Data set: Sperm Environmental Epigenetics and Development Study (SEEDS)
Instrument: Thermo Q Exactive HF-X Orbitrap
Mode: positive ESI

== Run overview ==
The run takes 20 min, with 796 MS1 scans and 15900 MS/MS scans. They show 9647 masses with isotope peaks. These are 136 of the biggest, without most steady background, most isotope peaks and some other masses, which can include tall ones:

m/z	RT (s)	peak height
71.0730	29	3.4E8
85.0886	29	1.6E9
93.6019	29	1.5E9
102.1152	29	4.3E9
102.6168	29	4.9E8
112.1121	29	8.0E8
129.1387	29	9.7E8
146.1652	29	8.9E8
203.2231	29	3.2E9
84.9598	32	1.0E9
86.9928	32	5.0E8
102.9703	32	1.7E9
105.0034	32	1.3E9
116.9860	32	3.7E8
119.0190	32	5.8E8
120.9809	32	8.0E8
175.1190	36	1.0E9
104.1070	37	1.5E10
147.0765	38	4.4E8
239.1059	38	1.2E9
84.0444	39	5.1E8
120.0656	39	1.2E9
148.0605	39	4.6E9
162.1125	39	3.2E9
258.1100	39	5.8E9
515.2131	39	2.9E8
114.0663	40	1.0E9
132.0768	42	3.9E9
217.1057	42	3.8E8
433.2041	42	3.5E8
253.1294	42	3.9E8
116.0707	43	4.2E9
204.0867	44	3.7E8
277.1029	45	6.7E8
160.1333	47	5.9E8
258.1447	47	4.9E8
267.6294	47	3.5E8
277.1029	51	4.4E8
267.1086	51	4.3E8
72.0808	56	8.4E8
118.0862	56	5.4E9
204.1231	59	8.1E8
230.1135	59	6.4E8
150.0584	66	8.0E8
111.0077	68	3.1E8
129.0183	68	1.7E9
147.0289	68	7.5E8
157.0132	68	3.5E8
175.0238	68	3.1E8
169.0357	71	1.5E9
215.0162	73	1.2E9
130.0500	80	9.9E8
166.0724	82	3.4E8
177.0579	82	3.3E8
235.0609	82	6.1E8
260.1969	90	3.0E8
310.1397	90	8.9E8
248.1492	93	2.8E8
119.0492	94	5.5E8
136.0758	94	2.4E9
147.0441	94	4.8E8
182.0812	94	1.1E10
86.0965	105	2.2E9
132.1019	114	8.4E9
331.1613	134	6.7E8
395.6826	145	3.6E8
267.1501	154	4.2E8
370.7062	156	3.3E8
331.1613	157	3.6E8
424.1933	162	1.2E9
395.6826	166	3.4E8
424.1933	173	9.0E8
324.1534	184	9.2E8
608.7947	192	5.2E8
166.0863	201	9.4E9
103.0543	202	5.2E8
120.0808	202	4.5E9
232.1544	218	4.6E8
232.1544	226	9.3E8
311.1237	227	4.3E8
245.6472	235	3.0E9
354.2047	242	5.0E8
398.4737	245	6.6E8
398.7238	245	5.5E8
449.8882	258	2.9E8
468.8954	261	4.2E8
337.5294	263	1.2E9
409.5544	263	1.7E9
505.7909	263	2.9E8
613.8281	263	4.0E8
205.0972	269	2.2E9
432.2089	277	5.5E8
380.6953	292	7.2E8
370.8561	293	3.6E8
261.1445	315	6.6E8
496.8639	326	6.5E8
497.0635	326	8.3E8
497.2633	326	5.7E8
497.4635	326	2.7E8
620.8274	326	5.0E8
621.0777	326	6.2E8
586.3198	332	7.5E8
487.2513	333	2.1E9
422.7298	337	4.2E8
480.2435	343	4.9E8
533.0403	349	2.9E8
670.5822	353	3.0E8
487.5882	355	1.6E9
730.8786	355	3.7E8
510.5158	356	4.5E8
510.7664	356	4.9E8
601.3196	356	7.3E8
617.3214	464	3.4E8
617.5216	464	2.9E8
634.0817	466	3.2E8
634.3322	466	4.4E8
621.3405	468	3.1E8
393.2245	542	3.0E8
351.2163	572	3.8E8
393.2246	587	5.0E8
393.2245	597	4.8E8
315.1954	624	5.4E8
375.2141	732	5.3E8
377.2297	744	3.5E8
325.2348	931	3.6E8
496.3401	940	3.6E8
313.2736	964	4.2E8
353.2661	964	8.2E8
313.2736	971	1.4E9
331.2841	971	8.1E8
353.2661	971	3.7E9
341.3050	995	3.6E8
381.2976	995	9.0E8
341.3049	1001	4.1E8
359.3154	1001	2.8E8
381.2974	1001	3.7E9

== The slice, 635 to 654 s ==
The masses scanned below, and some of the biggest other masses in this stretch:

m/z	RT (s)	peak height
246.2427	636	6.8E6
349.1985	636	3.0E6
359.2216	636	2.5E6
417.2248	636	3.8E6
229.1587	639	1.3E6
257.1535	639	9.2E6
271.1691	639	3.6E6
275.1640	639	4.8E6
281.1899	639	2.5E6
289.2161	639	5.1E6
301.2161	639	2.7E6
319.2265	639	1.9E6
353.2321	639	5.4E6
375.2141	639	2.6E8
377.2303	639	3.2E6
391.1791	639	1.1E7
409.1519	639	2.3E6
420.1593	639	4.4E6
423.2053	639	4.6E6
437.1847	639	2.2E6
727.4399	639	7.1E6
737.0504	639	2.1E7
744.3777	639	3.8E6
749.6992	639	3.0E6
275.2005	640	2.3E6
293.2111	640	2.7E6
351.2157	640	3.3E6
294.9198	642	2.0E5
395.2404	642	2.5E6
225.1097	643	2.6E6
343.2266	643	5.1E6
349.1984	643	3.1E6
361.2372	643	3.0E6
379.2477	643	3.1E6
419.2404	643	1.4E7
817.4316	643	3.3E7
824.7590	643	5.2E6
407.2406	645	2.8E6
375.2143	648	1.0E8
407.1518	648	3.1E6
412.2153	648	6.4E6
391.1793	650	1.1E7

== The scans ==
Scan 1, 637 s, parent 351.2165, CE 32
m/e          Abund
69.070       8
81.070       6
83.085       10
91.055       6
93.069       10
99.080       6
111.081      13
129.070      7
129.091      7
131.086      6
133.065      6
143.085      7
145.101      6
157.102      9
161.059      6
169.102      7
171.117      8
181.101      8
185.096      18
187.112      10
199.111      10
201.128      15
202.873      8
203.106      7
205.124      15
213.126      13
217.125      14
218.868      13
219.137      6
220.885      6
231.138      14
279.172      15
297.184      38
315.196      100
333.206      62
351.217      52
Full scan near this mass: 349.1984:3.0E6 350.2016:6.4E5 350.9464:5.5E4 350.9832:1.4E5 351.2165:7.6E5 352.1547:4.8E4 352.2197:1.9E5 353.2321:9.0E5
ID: Likely formula C20H30O5 ([M+H]+, ion C20H31O5+).
Assigned peaks:
351.217 C20H31O5+ precursor
333.206 C20H29O4+ (H2O lost)
315.196 C20H27O3+ (2 H2O lost)
297.184 C20H25O2+ (3 H2O lost)
231.138 C15H19O2+
201.128 C14H17O+
187.112 C13H15O+
185.096 C13H13O+
181.101 C14H13+
171.117 C13H15+
169.102 C13H13+
161.059 C10H9O2+
157.102 C12H13+
145.101 C11H13+
143.085 C11H11+
133.065 C9H9O+
131.086 C10H11+
129.091 C7H13O2+
129.070 C10H9+
111.081 C7H11O+
99.080 C6H11O+
93.069 C7H9+
91.055 C7H7+
83.085 C6H11+
81.070 C6H9+
69.070 C5H9+
Candidates for C20H30O5 [M+H]+, with the chance of each:
19-hydroxy-PGB2, CC(O)CCCC(O)C=CC1=C(CC=CCCCC(=O)O)C(=O)CC1, p=12%
not listed, p=88%

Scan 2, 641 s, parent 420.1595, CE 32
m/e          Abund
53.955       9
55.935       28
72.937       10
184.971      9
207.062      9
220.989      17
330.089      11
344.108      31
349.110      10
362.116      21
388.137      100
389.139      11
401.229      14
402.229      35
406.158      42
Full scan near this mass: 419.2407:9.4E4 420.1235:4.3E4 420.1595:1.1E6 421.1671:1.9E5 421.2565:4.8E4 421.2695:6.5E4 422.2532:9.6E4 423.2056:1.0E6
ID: Probably not a sample metabolite as such: iron adduct ion, FeC18H35NO4Cl+. This scan alone may not settle the call.

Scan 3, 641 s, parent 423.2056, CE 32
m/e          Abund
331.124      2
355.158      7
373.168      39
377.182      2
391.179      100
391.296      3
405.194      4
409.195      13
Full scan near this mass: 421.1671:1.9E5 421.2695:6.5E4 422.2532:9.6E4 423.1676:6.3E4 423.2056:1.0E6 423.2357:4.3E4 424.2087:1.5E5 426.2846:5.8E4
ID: Mass differences fit CH4O to 391.179. Candidate ion formulas, none certain: C19H35O8S+ 0.12. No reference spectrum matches.

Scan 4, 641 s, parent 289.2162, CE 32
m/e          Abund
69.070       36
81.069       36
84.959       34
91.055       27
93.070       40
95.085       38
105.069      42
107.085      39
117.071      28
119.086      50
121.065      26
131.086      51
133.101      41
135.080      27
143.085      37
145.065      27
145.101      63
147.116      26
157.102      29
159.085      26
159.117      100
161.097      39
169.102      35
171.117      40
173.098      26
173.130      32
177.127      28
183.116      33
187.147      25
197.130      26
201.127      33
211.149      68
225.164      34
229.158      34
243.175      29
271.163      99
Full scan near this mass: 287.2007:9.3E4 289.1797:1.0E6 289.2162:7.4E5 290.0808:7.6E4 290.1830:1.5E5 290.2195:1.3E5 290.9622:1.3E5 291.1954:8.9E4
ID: Fragments with one fitting formula: 171.117 C13H15+, 159.117 C12H15+, 157.102 C12H13+, 135.080 C9H11O+, 131.086 C10H11+, 121.065 C8H9O+, 119.086 C9H11+, 105.069 C8H9+, 95.085 C7H11+, 93.070 C7H9+, 91.055 C7H7+, 69.070 C5H9+. No formula scored well. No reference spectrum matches. The spectrum may be mixed.

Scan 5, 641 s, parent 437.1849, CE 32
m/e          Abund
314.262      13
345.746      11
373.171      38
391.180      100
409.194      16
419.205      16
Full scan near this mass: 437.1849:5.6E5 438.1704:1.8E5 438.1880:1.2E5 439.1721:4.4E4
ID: Mass differences fit CH2O2 to 391.180. Candidate ion formulas, none certain: C20H29N4O5S+ 0.09. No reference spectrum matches.

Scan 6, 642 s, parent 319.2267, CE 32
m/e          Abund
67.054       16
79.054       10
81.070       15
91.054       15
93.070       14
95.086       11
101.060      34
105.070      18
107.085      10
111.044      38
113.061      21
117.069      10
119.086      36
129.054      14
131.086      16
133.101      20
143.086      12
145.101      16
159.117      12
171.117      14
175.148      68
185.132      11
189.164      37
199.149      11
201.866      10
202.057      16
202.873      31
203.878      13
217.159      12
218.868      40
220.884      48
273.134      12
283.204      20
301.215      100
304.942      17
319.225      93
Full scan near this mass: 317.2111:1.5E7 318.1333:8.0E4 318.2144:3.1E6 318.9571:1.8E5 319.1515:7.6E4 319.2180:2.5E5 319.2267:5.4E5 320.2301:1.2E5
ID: Mass differences fit H2O to 301.215. Fragments with one fitting formula: 171.117 C13H15+, 159.117 C12H15+, 145.101 C11H13+, 143.086 C11H11+, 133.101 C10H13+, 131.086 C10H11+, 119.086 C9H11+, 117.069 C9H9+, 111.044 C6H7O2+, 107.085 C8H11+, 105.070 C8H9+, 101.060 C5H9O2+, 95.086 C7H11+, 93.070 C7H9+, 91.054 C7H7+, 81.070 C6H9+, 79.054 C6H7+, 67.054 C5H7+. No formula scored well. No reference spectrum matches.

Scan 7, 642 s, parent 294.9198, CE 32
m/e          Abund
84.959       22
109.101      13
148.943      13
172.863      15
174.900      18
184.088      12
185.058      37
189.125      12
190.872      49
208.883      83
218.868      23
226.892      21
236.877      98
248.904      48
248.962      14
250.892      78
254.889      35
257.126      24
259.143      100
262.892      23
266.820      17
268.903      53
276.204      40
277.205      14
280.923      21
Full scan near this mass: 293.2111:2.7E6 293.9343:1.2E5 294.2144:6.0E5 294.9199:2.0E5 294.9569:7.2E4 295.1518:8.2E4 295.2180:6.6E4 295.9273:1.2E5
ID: Reads as inorganic or metal-containing ion. The spectrum may be mixed.

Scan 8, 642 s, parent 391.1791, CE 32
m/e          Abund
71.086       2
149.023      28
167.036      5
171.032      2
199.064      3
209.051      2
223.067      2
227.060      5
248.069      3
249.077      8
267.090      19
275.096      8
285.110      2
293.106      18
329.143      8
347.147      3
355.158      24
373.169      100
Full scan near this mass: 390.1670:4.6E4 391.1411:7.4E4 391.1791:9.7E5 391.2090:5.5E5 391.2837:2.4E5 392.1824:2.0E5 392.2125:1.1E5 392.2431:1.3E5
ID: Mass differences fit H2O to 373.169. No formula scored well. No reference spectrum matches. The spectrum may be mixed.

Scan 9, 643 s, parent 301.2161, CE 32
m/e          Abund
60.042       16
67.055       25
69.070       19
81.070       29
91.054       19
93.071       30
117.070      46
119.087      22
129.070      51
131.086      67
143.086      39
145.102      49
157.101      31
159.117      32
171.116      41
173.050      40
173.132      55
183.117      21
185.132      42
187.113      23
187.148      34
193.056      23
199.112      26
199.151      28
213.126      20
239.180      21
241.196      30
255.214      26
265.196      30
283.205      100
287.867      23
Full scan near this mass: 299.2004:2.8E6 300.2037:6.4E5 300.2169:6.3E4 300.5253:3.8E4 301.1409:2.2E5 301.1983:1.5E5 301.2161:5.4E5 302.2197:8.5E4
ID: Mass differences fit H2O to 283.205, 2 H2O to 265.196. Fragments with one fitting formula: 173.132 C13H17+, 159.117 C12H15+, 157.101 C12H13+, 145.102 C11H13+, 129.070 C10H9+, 117.070 C9H9+, 93.071 C7H9+, 91.054 C7H7+, 81.070 C6H9+, 69.070 C5H9+, 67.055 C5H7+. No formula scored well. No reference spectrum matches.

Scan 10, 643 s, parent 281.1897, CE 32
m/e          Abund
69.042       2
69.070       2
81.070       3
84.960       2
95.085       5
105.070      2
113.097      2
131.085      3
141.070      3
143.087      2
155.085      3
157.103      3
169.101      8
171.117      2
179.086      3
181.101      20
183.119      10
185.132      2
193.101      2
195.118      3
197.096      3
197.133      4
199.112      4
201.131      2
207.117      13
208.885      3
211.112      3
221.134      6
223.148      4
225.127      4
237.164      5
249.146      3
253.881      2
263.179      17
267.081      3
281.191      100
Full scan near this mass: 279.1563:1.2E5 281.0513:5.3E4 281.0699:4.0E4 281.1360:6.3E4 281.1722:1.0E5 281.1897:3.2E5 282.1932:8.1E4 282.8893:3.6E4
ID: Tentative composition C20H25O+.
Assigned peaks:
281.191 C20H25O+ precursor
263.179 C20H23+ (H2O lost)
237.164 C18H21+ (C2H4O lost)
225.127 C16H17O+ (C4H8 lost)
223.148 C17H19+ (C3H6O lost)
211.112 C15H15O+ (C5H10 lost)
207.117 C16H15+ (C4H10O lost)
199.112 C14H15O+ (C6H10 lost)
197.133 C15H17+ (C5H8O lost)
197.096 C14H13O+ (C6H12 lost)
193.101 C15H13+ (C5H12O lost)
181.101 C14H13+
179.086 C14H11+
171.117 C13H15+
169.101 C13H13+
155.085 C12H11+
141.070 C11H9+
131.085 C10H11+
105.070 C8H9+
95.085 C7H11+
81.070 C6H9+
69.070 C5H9+

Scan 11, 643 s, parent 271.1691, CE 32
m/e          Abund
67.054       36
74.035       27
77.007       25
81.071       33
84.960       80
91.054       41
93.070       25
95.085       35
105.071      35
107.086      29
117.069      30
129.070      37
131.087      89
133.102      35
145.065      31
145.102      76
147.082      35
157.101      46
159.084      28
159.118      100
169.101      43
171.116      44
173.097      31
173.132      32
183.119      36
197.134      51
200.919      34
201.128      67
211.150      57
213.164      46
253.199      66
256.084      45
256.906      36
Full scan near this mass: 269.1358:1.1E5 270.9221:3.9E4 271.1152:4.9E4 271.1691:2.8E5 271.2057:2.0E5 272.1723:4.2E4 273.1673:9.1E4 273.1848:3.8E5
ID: Ion formula C18H23O2+; adduct and structure open. This scan alone may not settle the call.
Assigned peaks:
213.164 C16H21+ (C2H2O2 lost)
201.128 C14H17O+ (C4H6O lost)
173.132 C13H17+ (C5H6O2 lost)
173.097 C12H13O+ (C6H10O lost)
169.101 C13H13+
159.118 C12H15+
157.101 C12H13+
145.102 C11H13+
145.065 C10H9O+
133.102 C10H13+
131.087 C10H11+
129.070 C10H9+
107.086 C8H11+
105.071 C8H9+
95.085 C7H11+
93.070 C7H9+
91.054 C7H7+
81.071 C6H9+
67.054 C5H7+

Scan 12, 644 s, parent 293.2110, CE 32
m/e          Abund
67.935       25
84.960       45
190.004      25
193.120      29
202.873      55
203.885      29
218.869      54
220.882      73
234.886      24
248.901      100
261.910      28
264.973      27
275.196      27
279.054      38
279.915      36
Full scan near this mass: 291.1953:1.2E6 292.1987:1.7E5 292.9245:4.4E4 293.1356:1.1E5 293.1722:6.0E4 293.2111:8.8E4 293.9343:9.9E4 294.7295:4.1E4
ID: Ion formula C18H29O3+; adduct and structure open. This scan alone may not settle the call. Some main peaks are unassigned, so the spectrum may be mixed. The spectrum may be mixed.

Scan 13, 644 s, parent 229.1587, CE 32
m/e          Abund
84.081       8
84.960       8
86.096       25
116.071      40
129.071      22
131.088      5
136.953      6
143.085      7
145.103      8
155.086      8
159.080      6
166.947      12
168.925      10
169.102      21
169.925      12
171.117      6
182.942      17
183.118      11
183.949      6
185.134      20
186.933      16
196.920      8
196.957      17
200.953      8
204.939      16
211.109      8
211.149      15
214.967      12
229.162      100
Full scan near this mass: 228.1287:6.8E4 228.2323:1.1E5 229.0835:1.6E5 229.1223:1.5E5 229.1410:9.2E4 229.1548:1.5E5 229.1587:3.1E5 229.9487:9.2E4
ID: Mass differences fit H2O to 211.149. Fragments with one fitting formula: 171.117 C13H15+, 155.086 C12H11+, 143.085 C11H11+, 129.071 C10H9+. No formula scored well. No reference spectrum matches. The spectrum may be mixed.

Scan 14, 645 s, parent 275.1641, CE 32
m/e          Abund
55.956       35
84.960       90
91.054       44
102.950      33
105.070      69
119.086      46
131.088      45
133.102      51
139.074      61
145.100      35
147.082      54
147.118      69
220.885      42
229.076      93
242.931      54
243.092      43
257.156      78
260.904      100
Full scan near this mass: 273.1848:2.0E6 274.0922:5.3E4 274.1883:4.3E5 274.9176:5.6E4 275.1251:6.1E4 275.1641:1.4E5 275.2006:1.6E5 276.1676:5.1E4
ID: Ion formula C17H23O3+; adduct and structure open. This scan alone may not settle the call. The spectrum may be mixed.

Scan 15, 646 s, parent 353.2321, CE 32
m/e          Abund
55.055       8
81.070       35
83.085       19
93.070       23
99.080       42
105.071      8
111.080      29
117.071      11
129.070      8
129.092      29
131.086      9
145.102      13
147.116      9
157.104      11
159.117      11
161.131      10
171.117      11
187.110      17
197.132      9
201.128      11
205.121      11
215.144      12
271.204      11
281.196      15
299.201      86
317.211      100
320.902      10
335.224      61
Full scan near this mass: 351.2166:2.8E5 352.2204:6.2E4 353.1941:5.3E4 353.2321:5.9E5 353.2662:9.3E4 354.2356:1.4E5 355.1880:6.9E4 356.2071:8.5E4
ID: Ion formula C20H33O5+; adduct and structure open.
Assigned peaks:
317.211 C20H29O3+ (2 H2O lost)
299.201 C20H27O2+ (3 H2O lost)
171.117 C13H15+
159.117 C12H15+
147.116 C11H15+
145.102 C11H13+
131.086 C10H11+
129.092 C7H13O2+
129.070 C10H9+
117.071 C9H9+
111.080 C7H11O+
105.071 C8H9+
99.080 C6H11O+
93.070 C7H9+
83.085 C6H11+
81.070 C6H9+
55.055 C4H7+

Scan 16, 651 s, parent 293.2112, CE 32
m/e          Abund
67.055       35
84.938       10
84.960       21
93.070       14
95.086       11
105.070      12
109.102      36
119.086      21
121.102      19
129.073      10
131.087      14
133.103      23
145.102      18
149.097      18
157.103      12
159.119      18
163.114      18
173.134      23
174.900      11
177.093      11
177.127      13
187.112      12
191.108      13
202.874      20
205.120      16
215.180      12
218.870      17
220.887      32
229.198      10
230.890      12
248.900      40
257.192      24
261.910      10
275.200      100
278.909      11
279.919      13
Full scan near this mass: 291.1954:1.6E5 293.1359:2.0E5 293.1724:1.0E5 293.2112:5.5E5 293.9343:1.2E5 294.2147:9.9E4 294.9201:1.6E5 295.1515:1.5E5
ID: Mass differences fit H2O to 275.200. Fragments with one fitting formula: 145.102 C11H13+, 109.102 C8H13+, 105.070 C8H9+, 95.086 C7H11+, 93.070 C7H9+, 67.055 C5H7+. No formula scored well. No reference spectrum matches.

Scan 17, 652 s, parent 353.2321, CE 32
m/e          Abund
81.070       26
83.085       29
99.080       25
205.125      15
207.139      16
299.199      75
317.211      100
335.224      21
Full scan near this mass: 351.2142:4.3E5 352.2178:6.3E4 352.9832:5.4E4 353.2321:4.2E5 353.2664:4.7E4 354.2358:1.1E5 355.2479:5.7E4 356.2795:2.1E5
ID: Ion formula C20H33O5+; adduct and structure open.
Assigned peaks:
317.211 C20H29O3+ (2 H2O lost)
99.080 C6H11O+
83.085 C6H11+
81.070 C6H9+

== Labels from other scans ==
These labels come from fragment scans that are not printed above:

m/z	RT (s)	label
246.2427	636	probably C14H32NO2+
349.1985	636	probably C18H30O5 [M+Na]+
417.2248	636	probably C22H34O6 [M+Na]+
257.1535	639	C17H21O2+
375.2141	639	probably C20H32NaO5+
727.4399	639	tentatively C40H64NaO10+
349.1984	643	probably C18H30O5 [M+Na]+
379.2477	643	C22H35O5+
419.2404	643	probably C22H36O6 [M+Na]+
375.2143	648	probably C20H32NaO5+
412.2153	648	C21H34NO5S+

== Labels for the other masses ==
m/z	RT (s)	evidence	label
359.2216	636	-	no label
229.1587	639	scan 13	no label
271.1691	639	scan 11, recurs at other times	probably C18H23O2+ (perhaps background, or a peak's tail)
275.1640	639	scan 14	probably C17H23O3+ (the spectrum may be mixed)
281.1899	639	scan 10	tentatively C20H25O+
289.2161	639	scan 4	no label
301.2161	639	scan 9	no label
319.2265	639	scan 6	no label
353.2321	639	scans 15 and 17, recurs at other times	C20H33O5+ (perhaps background, or a peak's tail)
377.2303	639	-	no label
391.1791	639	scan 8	no label
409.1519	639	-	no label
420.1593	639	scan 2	probably an iron adduct ion
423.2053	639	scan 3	no label
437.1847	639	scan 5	no label
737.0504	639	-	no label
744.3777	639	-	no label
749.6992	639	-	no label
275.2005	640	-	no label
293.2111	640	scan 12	probably C18H29O3+ (the spectrum may be mixed)
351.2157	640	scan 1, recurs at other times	probably C20H30O5 [M+H]+ (perhaps background, or a peak's tail)
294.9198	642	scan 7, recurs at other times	probably an inorganic or metal-containing ion (perhaps background, or a peak's tail)
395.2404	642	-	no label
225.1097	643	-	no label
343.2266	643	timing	probably [M+H-2H2O]+ of the molecule that gives 379.2477 (C22H34O5)
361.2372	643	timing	probably [M+H-H2O]+ of the molecule that gives 379.2477 (C22H34O5)
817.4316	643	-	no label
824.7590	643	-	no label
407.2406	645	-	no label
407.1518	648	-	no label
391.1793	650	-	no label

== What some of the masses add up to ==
- At 643 s, 3 masses probably come from one molecule, C22H34O5: 379.2477 [M+H]+, 361.2372 [M+H-H2O]+ and 343.2266 [M+H-2H2O]+.